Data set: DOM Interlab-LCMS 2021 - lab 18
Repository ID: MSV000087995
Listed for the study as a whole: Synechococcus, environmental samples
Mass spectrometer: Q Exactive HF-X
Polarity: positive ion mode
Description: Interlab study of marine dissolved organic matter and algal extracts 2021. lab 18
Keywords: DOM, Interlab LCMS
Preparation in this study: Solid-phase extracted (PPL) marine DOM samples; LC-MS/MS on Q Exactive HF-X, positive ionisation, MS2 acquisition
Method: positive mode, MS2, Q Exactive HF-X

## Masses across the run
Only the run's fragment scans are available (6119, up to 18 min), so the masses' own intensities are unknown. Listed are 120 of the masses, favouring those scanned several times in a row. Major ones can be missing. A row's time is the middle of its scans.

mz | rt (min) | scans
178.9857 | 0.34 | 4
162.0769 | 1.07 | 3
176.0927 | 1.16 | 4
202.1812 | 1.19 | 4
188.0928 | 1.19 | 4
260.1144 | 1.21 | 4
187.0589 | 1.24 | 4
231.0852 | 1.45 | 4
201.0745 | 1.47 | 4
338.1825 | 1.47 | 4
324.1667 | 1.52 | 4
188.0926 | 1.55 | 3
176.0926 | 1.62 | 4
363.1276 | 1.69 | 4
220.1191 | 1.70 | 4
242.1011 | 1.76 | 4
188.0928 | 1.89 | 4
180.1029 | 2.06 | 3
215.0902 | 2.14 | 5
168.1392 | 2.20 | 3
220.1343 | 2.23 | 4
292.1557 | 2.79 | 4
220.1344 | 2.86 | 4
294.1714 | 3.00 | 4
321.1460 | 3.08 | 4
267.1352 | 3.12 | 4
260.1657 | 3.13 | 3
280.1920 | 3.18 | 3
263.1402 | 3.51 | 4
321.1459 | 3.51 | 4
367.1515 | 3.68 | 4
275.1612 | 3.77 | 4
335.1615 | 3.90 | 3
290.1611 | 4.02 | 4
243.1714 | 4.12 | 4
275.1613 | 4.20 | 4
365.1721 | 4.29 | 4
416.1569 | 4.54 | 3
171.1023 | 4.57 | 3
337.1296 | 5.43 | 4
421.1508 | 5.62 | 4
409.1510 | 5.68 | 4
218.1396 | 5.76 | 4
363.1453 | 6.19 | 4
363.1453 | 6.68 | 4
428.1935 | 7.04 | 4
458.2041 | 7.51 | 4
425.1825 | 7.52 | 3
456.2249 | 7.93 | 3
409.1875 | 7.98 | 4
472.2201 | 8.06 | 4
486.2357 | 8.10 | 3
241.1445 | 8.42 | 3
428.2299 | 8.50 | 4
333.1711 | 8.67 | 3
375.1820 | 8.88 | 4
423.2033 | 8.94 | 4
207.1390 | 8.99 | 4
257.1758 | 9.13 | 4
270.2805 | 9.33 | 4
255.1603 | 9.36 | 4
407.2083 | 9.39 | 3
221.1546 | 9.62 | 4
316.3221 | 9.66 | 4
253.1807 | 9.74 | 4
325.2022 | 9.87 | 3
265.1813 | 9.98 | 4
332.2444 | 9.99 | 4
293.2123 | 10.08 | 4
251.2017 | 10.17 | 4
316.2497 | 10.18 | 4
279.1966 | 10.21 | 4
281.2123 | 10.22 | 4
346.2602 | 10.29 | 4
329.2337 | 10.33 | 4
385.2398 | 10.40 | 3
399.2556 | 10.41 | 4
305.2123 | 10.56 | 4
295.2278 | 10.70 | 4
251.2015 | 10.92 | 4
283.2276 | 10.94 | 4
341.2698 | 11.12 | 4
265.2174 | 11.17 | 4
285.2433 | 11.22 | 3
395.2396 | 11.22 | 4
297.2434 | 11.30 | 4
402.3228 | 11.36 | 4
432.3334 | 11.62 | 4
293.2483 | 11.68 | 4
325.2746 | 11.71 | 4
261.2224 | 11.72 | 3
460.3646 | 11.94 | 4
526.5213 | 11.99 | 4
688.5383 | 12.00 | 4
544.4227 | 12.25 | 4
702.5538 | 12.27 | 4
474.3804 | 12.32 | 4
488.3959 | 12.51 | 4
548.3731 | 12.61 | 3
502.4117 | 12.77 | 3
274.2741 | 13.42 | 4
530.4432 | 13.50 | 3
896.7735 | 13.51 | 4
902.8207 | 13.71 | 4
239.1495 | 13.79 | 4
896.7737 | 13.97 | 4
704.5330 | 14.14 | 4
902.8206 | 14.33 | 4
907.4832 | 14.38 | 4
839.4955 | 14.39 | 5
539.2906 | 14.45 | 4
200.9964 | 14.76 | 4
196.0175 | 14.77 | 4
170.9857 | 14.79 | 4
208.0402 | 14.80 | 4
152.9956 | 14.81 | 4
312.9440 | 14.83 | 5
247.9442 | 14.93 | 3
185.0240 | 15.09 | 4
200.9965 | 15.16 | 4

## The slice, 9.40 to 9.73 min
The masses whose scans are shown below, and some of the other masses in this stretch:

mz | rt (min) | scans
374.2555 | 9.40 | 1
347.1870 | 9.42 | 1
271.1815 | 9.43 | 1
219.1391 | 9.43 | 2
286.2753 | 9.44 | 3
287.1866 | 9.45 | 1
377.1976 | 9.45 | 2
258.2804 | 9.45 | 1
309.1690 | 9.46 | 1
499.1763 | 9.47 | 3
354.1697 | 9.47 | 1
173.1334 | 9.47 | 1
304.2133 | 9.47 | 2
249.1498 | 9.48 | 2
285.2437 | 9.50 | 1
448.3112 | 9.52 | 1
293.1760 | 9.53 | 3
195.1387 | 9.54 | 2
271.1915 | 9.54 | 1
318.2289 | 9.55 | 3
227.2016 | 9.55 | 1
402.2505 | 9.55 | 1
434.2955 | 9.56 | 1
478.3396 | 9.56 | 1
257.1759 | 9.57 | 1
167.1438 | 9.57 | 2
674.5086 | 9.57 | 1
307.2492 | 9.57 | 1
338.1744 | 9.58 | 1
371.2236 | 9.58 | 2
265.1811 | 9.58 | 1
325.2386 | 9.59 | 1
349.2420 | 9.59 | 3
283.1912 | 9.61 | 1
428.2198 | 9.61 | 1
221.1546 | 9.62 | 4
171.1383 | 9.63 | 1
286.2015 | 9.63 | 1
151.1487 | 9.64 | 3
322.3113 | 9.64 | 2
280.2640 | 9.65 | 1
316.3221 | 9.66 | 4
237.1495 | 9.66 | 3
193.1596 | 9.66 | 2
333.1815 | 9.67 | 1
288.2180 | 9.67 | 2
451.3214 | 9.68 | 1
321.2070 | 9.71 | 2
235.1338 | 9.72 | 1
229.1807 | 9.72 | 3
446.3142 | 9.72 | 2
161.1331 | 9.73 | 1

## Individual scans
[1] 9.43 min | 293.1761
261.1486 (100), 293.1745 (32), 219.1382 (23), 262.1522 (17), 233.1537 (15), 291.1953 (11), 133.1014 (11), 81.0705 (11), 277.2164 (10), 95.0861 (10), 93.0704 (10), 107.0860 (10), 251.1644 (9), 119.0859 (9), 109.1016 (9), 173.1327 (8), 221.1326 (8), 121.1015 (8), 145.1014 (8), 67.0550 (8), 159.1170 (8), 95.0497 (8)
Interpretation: The ion is C17H25O4+.
Peak assignments:
67.0550: C5H7+
81.0705: C6H9+
93.0704: C7H9+
95.0497: C6H7O+ (loss of C11H18O3)
95.0861: C7H11+ (loss of C10H14O4)
107.0860: C8H11+ (loss of C9H14O4)
109.1016: C8H13+ (loss of C9H12O4)
119.0859: C9H11+ (loss of C8H14O4)
121.1015: C9H13+ (loss of C8H12O4)
133.1014: C10H13+ (loss of C7H12O4)
145.1014: C11H13+ (loss of C6H12O4)
159.1170: C12H15+ (loss of C5H10O4)
173.1327: C13H17+ (loss of C4H8O4)
219.1382: C14H19O2+ (loss of C3H6O2)
221.1326: C17H17+
233.1537: C15H21O2+ (loss of C2H4O2)
251.1644: C15H23O3+ (loss of C2H2O)
261.1486: C16H21O3+ (loss of CH4O)
293.1745: precursor

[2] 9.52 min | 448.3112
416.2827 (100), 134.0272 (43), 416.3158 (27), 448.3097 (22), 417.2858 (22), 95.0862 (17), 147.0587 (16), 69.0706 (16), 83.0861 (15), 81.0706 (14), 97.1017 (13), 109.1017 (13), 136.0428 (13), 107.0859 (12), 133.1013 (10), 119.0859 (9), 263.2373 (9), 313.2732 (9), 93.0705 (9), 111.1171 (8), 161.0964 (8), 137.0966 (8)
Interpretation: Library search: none. Tentative formulas, best first: C23H46NO5S+, score 0.59. Top candidate: [M+H]+ of C23H45NO5S. Assuming C23H46NO5S+: assigned ions: 416.2827 C22H42NO4S+, 313.2732 C19H37O3+, 263.2373 C18H31O+, 161.0964 C11H13O+, 137.0966 C9H13O+, 136.0428 C4H10NO2S+, 134.0272 C4H8NO2S+, 133.1013 C10H13+, 119.0859 C9H11+, 111.1171 C8H15+, 109.1017 C8H13+, 107.0859 C8H11+, 97.1017 C7H13+, 95.0862 C7H11+, 93.0705 C7H9+, 83.0861 C6H11+, 81.0706 C6H9+, 69.0706 C5H9+. Mass differences fit CH4O to 416.2827.

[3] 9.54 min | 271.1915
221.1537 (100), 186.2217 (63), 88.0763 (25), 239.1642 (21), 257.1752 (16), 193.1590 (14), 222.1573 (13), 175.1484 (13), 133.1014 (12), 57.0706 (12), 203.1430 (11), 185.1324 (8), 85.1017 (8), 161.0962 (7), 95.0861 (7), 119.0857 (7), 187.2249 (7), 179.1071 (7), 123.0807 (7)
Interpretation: Tentative composition C15H27O4+.
Peak assignments:
57.0706: C4H9+
85.1017: C6H13+ (loss of C9H14O4)
95.0861: C7H11+ (loss of C8H16O4)
119.0857: C9H11+
123.0807: C8H11O+ (loss of C7H16O3)
133.1014: C10H13+
175.1484: C13H19+
185.1324: C14H17+
193.1590: C13H21O+ (loss of C2H6O3)
203.1430: C14H19O+
221.1537: C14H21O2+
239.1642: C14H23O3+ (loss of CH4O)
257.1752: C14H25O4+ (loss of CH2)

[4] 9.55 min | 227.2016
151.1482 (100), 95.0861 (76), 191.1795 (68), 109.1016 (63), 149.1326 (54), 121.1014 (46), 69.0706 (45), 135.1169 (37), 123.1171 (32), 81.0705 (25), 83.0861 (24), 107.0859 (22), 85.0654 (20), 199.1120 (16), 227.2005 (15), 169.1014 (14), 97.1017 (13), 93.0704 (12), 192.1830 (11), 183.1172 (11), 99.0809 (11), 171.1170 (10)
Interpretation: Ion C14H27O2+, likely [M+H]+ of C14H26O2; structure open.
Peak assignments:
69.0706: C5H9+ (loss of C9H18O2)
81.0705: C6H9+ (loss of C8H18O2)
83.0861: C6H11+ (loss of C8H16O2)
85.0654: C5H9O+ (loss of C9H18O)
93.0704: C7H9+
95.0861: C7H11+ (loss of C7H16O2)
97.1017: C7H13+ (loss of C7H14O2)
99.0809: C6H11O+ (loss of C8H16O)
107.0859: C8H11+
109.1016: C8H13+ (loss of C6H14O2)
121.1014: C9H13+
123.1171: C9H15+ (loss of C5H12O2)
149.1326: C11H17+
151.1482: C11H19+ (loss of C3H8O2)
191.1795: C14H23+ (loss of 2 H2O)
227.2005: precursor

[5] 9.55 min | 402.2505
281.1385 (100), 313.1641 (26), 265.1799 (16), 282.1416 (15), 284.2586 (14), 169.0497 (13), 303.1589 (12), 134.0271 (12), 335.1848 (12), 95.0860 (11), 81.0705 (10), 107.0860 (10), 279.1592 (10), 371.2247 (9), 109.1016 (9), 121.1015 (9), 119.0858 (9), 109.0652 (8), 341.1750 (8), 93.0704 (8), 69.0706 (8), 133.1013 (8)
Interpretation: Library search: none. Formula: undetermined. By mass alone: 133.1013 C10H13+, 121.1015 C9H13+, 119.0858 C9H11+, 109.1016 C8H13+, 107.0860 C8H11+, 95.0860 C7H11+, 93.0704 C7H9+, 81.0705 C6H9+, 69.0706 C5H9+.

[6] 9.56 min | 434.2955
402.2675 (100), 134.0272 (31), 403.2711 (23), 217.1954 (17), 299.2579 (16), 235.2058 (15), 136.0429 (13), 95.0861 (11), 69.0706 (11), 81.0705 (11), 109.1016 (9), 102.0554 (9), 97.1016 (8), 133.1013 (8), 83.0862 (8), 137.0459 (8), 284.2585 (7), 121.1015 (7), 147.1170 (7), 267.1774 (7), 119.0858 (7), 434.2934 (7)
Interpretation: Ion C22H44NO5S+, likely [M+H]+ of C22H43NO5S; structure open.
Peak assignments:
69.0706: C5H9+
81.0705: C6H9+
83.0862: C6H11+
95.0861: C7H11+
97.1016: C7H13+
102.0554: C4H8NO2+
109.1016: C8H13+
119.0858: C9H11+
121.1015: C9H13+
133.1013: C10H13+
134.0272: C4H8NO2S+
136.0429: C4H10NO2S+
147.1170: C11H15+
217.1954: C16H25+
235.2058: C16H27O+
284.2585: C17H34NO2+ (loss of C5H10O3S)
299.2579: C18H35O3+ (loss of C4H9NO2S)
402.2675: C21H40NO4S+ (loss of CH4O)
434.2934: precursor

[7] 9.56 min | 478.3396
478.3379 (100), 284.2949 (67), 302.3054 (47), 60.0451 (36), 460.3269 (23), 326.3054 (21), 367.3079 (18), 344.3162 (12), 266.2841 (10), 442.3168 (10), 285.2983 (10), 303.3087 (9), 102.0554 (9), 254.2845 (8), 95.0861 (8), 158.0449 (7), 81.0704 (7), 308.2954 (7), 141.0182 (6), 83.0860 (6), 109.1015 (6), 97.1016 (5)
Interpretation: The ion is C24H48NO8+.
Peak assignments:
60.0451: C2H6NO+
81.0704: C6H9+
83.0860: C6H11+
95.0861: C7H11+
97.1016: C7H13+
102.0554: C4H8NO2+
109.1015: C8H13+
141.0182: C6H5O4+
158.0449: C6H8NO4+
254.2845: C17H36N+
266.2841: C18H36N+
284.2949: C18H38NO+ (loss of C6H10O7)
302.3054: C18H40NO2+ (loss of C6H8O6)
308.2954: C20H38NO+ (loss of C4H10O7)
326.3054: C20H40NO2+ (loss of C4H8O6)
344.3162: C20H42NO3+ (loss of C4H6O5)
442.3168: C24H44NO6+ (loss of 2 H2O)
460.3269: C24H46NO7+ (loss of H2O)
478.3379: precursor

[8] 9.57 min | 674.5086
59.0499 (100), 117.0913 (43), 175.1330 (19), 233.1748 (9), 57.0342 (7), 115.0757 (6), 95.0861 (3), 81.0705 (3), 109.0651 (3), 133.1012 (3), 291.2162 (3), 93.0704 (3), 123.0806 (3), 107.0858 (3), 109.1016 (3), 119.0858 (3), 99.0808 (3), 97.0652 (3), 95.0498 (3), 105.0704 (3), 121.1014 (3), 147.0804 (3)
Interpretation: Best structure, with high confidence: PPG (11), CC(O)COC(C)COC(C)COC(C)COC(C)COC(C)COC(C)COC(C)COC(C)COC(C)COC(C)CO (C33H68O12, [M+NH4]+). Likely class: Organooxygen compounds.
Chance of each structure for C33H68O12 [M+NH4]+:
PPG (11), CC(O)COC(C)COC(C)COC(C)COC(C)COC(C)COC(C)COC(C)COC(C)COC(C)COC(C)CO, p=91%
not listed, p=9%
Peak assignments:
57.0342: C3H5O+
59.0499: C3H7O+
115.0757: C6H11O2+
117.0913: C6H13O2+
175.1330: C9H19O3+
233.1748: C12H25O4+

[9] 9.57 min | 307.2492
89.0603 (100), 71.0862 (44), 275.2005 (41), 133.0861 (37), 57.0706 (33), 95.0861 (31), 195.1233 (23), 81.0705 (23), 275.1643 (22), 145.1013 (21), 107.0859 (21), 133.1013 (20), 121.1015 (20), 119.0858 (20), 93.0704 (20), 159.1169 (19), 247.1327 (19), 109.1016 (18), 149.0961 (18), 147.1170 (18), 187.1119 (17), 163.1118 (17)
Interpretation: Ion C16H35O5+, likely [M+H]+ of C16H34O5; structure open.
Chance of each structure for C16H34O5 [M+H]+:
CCCCCCCCOCCOCCOCCOCCO, p=13%
not listed, p=87%
Peak assignments:
57.0706: C4H9+
71.0862: C5H11+
81.0705: C6H9+
89.0603: C4H9O2+
93.0704: C7H9+
95.0861: C7H11+
107.0859: C8H11+
109.1016: C8H13+
119.0858: C9H11+
121.1015: C9H13+
133.0861: C6H13O3+ (loss of C10H22O2)
133.1013: C10H13+
145.1013: C11H13+
147.1170: C11H15+
149.0961: C10H13O+
159.1169: C12H15+
163.1118: C11H15O+
195.1233: C8H19O5+ (loss of C8H16)

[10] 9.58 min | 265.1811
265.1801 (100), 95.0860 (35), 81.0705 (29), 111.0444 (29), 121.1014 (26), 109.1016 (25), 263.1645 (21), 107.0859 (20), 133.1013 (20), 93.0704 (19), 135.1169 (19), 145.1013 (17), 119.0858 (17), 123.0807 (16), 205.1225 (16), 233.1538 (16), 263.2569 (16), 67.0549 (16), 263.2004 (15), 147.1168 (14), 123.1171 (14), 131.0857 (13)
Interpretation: The ion is C16H25O3+.
Peak assignments:
67.0549: C5H7+ (loss of C11H18O3)
81.0705: C6H9+ (loss of C10H16O3)
93.0704: C7H9+ (loss of C9H16O3)
95.0860: C7H11+ (loss of C9H14O3)
107.0859: C8H11+ (loss of C8H14O3)
109.1016: C8H13+ (loss of C8H12O3)
111.0444: C6H7O2+ (loss of C10H18O)
119.0858: C9H11+ (loss of C7H14O3)
121.1014: C9H13+ (loss of C7H12O3)
123.0807: C8H11O+ (loss of C8H14O2)
123.1171: C9H15+ (loss of C7H10O3)
131.0857: C10H11+ (loss of C6H14O3)
133.1013: C10H13+ (loss of C6H12O3)
135.1169: C10H15+ (loss of C6H10O3)
145.1013: C11H13+ (loss of C5H12O3)
147.1168: C11H15+ (loss of C5H10O3)
205.1225: C13H17O2+ (loss of C3H8O)
233.1538: C15H21O2+ (loss of CH4O)
265.1801: precursor

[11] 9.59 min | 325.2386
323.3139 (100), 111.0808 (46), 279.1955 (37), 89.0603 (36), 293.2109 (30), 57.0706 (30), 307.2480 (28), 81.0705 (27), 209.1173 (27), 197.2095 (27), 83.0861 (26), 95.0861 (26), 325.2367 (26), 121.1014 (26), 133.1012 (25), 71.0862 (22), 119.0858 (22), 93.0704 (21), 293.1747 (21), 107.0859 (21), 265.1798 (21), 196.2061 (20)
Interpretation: Tentative composition C19H33O4+.
Peak assignments:
57.0706: C4H9+
71.0862: C5H11+
81.0705: C6H9+
83.0861: C6H11+
93.0704: C7H9+
95.0861: C7H11+
107.0859: C8H11+
111.0808: C7H11O+
119.0858: C9H11+
121.1014: C9H13+
133.1012: C10H13+ (loss of C9H20O4)
209.1173: C12H17O3+ (loss of C7H16O)
265.1798: C16H25O3+ (loss of C3H8O)
279.1955: C17H27O3+ (loss of C2H6O)
293.2109: C18H29O3+ (loss of CH4O)
325.2367: precursor

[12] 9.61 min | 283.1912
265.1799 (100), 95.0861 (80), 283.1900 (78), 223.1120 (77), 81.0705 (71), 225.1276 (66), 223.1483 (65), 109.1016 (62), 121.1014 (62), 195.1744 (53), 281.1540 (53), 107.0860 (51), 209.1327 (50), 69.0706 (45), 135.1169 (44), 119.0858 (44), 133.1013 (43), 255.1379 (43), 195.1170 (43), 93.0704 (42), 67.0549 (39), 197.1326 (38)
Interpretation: Ion C16H27O4+, likely [M+H]+ of C16H26O4; structure open. This scan alone may not settle the call.
Peak assignments:
67.0549: C5H7+
69.0706: C5H9+
81.0705: C6H9+
93.0704: C7H9+ (loss of C9H18O4)
95.0861: C7H11+ (loss of C9H16O4)
107.0860: C8H11+ (loss of C8H16O4)
109.1016: C8H13+ (loss of C8H14O4)
119.0858: C9H11+ (loss of C7H16O4)
121.1014: C9H13+ (loss of C7H14O4)
133.1013: C10H13+ (loss of C6H14O4)
135.1169: C10H15+ (loss of C6H12O4)
195.1170: C15H15+
195.1744: C13H23O+ (loss of C3H4O3)
197.1326: C15H17+
265.1799: C16H25O3+ (loss of H2O)
283.1900: precursor

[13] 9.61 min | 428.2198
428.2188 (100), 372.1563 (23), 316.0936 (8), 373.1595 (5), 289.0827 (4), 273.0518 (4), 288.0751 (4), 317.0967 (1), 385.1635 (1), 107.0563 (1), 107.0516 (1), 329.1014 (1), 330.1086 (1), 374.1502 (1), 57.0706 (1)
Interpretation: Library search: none. Tentative formulas, best first: C23H30N3O5+, score 0.63; C24H34N3S2+, score 0.11. Top candidate: [M+H]+ of C23H29N3O5. Assuming C23H30N3O5+: assigned ions: 372.1563 C19H22N3O5+, 316.0936 C15H14N3O5+, 289.0827 C14H13N2O5+, 273.0518 C13H9N2O5+. Mass differences fit C4H8 to 372.1563.

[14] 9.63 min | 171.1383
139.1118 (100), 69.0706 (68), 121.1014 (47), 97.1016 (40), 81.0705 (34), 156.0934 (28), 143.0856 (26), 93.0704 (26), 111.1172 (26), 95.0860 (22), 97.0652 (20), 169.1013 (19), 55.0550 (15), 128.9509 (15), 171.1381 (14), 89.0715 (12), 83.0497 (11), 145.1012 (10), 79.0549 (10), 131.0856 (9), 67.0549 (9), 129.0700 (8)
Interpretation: The ion is C10H19O2+.
Peak assignments:
55.0550: C4H7+ (loss of C6H12O2)
67.0549: C5H7+ (loss of C5H12O2)
69.0706: C5H9+ (loss of C5H10O2)
79.0549: C6H7+
81.0705: C6H9+ (loss of C4H10O2)
83.0497: C5H7O+ (loss of C5H12O)
93.0704: C7H9+
95.0860: C7H11+ (loss of C3H8O2)
97.0652: C6H9O+ (loss of C4H10O)
97.1016: C7H13+ (loss of C3H6O2)
111.1172: C8H15+ (loss of C2H4O2)
121.1014: C9H13+
139.1118: C9H15O+ (loss of CH4O)
171.1381: precursor

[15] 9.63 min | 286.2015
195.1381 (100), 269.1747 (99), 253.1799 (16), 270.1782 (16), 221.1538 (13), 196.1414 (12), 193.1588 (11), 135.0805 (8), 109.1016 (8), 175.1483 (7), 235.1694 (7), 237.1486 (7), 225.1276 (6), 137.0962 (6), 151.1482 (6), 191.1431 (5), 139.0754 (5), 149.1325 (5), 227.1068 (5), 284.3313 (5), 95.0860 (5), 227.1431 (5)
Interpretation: The ion is C15H28NO4+.
Peak assignments:
95.0860: C7H11+ (loss of C8H17NO4)
109.1016: C8H13+ (loss of C7H15NO4)
135.0805: C9H11O+
137.0962: C9H13O+ (loss of C6H15NO3)
139.0754: C8H11O2+ (loss of C7H17NO2)
149.1325: C11H17+ (loss of C4H11NO4)
151.1482: C11H19+ (loss of C4H9NO4)
175.1483: C13H19+
191.1431: C13H19O+
193.1588: C13H21O+ (loss of C2H7NO3)
195.1381: C12H19O2+ (loss of C3H9NO2)
221.1538: C14H21O2+
237.1486: C14H21O3+
269.1747: C15H25O4+ (loss of NH3)

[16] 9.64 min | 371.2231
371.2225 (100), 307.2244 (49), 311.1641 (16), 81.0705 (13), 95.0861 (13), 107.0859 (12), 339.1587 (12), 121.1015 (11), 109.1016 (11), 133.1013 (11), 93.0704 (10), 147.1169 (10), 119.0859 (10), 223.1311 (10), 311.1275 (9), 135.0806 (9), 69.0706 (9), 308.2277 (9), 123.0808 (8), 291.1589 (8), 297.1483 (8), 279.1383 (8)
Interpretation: Tentative composition C23H31O4+.
Peak assignments:
69.0706: C5H9+
81.0705: C6H9+
93.0704: C7H9+
95.0861: C7H11+
107.0859: C8H11+
109.1016: C8H13+
119.0859: C9H11+
121.1015: C9H13+
123.0808: C8H11O+
133.1013: C10H13+
135.0806: C9H11O+
147.1169: C11H15+
291.1589: C17H23O4+ (loss of C6H8)
297.1483: C19H21O3+ (loss of C4H10O)
311.1641: C20H23O3+ (loss of C3H8O)
371.2225: precursor

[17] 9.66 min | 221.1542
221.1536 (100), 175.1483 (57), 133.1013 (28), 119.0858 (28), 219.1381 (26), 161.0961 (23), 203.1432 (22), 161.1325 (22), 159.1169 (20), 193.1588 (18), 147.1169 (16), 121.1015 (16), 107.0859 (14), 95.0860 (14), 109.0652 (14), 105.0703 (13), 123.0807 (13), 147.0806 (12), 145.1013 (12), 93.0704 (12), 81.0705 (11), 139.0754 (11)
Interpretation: The ion is C14H21O2+.
Peak assignments:
81.0705: C6H9+ (loss of C8H12O2)
93.0704: C7H9+ (loss of C7H12O2)
95.0860: C7H11+ (loss of C7H10O2)
105.0703: C8H9+ (loss of C6H12O2)
107.0859: C8H11+ (loss of C6H10O2)
109.0652: C7H9O+ (loss of C7H12O)
119.0858: C9H11+ (loss of C5H10O2)
121.1015: C9H13+ (loss of C5H8O2)
123.0807: C8H11O+ (loss of C6H10O)
133.1013: C10H13+ (loss of C4H8O2)
139.0754: C8H11O2+ (loss of C6H10)
145.1013: C11H13+ (loss of C3H8O2)
147.0806: C10H11O+ (loss of C4H10O)
147.1169: C11H15+ (loss of C3H6O2)
159.1169: C12H15+ (loss of C2H6O2)
161.0961: C11H13O+ (loss of C3H8O)
161.1325: C12H17+ (loss of C2H4O2)
175.1483: C13H19+ (loss of CH2O2)
193.1588: C13H21O+ (loss of CO)
203.1432: C14H19O+ (loss of H2O)
221.1536: precursor

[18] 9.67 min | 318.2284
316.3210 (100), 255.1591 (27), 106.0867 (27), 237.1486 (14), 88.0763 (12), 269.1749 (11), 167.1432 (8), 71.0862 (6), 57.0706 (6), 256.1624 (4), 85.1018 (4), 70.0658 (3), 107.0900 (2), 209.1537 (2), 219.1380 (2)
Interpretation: Tentative composition C16H32NO5+.

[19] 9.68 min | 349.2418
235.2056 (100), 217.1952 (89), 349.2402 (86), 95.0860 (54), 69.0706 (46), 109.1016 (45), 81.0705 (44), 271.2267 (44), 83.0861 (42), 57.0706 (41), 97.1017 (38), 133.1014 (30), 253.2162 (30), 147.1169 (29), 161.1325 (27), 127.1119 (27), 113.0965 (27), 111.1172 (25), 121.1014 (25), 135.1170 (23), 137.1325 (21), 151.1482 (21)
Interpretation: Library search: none. Tentative formulas, best first: C18H37O4S+, score 0.87. Top candidate: [M+H]+ of C18H36O4S. Assuming C18H37O4S+: assigned ions: 271.2267 C16H31O3+, 253.2162 C16H29O2+, 235.2056 C16H27O+, 217.1952 C16H25+, 161.1325 C12H17+, 151.1482 C11H19+, 147.1169 C11H15+, 137.1325 C10H17+, 135.1170 C10H15+, 133.1014 C10H13+, 127.1119 C8H15O+, 121.1014 C9H13+, 113.0965 C7H13O+, 111.1172 C8H15+, 109.1016 C8H13+, 97.1017 C7H13+, 95.0860 C7H11+, 83.0861 C6H11+, 81.0705 C6H9+, 69.0706 C5H9+, 57.0706 C4H9+.

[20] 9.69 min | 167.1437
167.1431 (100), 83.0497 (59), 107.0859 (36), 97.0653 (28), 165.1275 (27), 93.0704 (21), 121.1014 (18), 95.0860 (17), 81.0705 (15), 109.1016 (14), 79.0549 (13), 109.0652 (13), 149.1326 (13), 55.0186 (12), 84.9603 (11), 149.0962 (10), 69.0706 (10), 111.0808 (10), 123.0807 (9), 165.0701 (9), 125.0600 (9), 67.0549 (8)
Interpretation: The ion is C11H19O+.
Peak assignments:
55.0186: C3H3O+ (loss of C8H16)
67.0549: C5H7+ (loss of C6H12O)
69.0706: C5H9+ (loss of C6H10O)
79.0549: C6H7+ (loss of C5H12O)
81.0705: C6H9+ (loss of C5H10O)
83.0497: C5H7O+ (loss of C6H12)
93.0704: C7H9+ (loss of C4H10O)
95.0860: C7H11+ (loss of C4H8O)
97.0653: C6H9O+ (loss of C5H10)
107.0859: C8H11+ (loss of C3H8O)
109.0652: C7H9O+ (loss of C4H10)
109.1016: C8H13+ (loss of C3H6O)
111.0808: C7H11O+ (loss of C4H8)
121.1014: C9H13+ (loss of C2H6O)
123.0807: C8H11O+ (loss of C3H8)
149.1326: C11H17+ (loss of H2O)
167.1431: precursor

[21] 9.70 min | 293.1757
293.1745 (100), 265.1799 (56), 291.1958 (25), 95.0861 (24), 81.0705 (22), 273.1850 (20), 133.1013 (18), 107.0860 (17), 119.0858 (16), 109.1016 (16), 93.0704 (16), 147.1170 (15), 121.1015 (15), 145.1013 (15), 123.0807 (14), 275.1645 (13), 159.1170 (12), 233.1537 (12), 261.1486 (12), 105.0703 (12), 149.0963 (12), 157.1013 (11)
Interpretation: The ion is C17H25O4+.
Peak assignments:
81.0705: C6H9+
93.0704: C7H9+
95.0861: C7H11+ (loss of C10H14O4)
105.0703: C8H9+ (loss of C9H16O4)
107.0860: C8H11+ (loss of C9H14O4)
109.1016: C8H13+ (loss of C9H12O4)
119.0858: C9H11+ (loss of C8H14O4)
121.1015: C9H13+ (loss of C8H12O4)
123.0807: C8H11O+ (loss of C9H14O3)
133.1013: C10H13+ (loss of C7H12O4)
145.1013: C11H13+ (loss of C6H12O4)
147.1170: C11H15+ (loss of C6H10O4)
149.0963: C10H13O+ (loss of C7H12O3)
157.1013: C12H13+ (loss of C5H12O4)
159.1170: C12H15+ (loss of C5H10O4)
233.1537: C15H21O2+ (loss of C2H4O2)
261.1486: C16H21O3+ (loss of CH4O)
265.1799: C16H25O3+ (loss of CO)
275.1645: C17H23O3+ (loss of H2O)
293.1745: precursor

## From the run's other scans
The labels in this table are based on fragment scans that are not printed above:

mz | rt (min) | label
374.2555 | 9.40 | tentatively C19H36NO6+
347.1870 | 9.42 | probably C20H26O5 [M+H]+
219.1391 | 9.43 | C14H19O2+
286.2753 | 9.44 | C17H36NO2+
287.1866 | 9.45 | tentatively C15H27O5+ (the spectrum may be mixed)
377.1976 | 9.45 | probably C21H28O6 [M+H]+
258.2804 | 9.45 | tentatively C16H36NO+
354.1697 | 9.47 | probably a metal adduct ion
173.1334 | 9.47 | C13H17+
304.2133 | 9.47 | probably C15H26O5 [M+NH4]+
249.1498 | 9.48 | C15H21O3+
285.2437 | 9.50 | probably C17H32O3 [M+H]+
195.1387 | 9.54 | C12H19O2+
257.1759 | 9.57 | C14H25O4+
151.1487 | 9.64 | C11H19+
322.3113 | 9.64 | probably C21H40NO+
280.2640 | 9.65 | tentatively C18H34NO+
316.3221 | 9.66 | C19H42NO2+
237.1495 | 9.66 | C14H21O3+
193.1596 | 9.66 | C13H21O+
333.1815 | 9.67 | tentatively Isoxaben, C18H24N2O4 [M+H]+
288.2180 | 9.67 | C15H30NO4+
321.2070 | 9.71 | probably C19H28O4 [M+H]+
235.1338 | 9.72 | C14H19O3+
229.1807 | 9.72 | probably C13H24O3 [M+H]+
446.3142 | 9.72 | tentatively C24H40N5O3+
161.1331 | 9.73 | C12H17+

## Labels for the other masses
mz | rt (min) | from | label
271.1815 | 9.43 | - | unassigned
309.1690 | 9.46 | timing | probably [M+Na]+ of the molecule that gives 304.2133 (C15H26O5)
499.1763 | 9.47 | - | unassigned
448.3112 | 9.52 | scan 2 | unassigned
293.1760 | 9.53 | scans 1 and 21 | C17H25O4+
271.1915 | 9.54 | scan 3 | tentatively C15H27O4+
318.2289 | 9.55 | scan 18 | tentatively C16H32NO5+
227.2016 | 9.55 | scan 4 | probably C14H26O2 [M+H]+
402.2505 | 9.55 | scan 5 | unassigned
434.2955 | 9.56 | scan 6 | probably C22H43NO5S [M+H]+
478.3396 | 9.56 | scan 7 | C24H48NO8+
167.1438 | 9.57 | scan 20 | C11H19O+
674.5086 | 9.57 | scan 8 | PPG (11), C33H68O12 [M+NH4]+, usually a lab contaminant
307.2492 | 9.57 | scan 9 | probably C16H34O5 [M+H]+
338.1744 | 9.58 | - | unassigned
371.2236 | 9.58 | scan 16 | tentatively C23H31O4+
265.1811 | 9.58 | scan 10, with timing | probably [M+H-H2O]+ of the molecule that gives 283.1912 (C16H26O4)
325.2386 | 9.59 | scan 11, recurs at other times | tentatively C19H33O4+ (perhaps background, or a peak's tail)
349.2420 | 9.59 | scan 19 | unassigned
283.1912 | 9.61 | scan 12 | probably C16H26O4 [M+H]+
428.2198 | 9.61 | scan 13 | unassigned
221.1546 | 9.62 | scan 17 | C14H21O2+
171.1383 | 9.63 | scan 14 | C10H19O2+
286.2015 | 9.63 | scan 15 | C15H28NO4+
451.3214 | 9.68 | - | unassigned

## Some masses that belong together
- At 9.47 min, 2 masses probably come from one molecule, C15H26O5: 304.2133 [M+NH4]+ and 309.1690 [M+Na]+.
- At 9.61 min, 2 masses probably come from one molecule, C16H26O4: 283.1912 [M+H]+ and 265.1811 [M+H-H2O]+.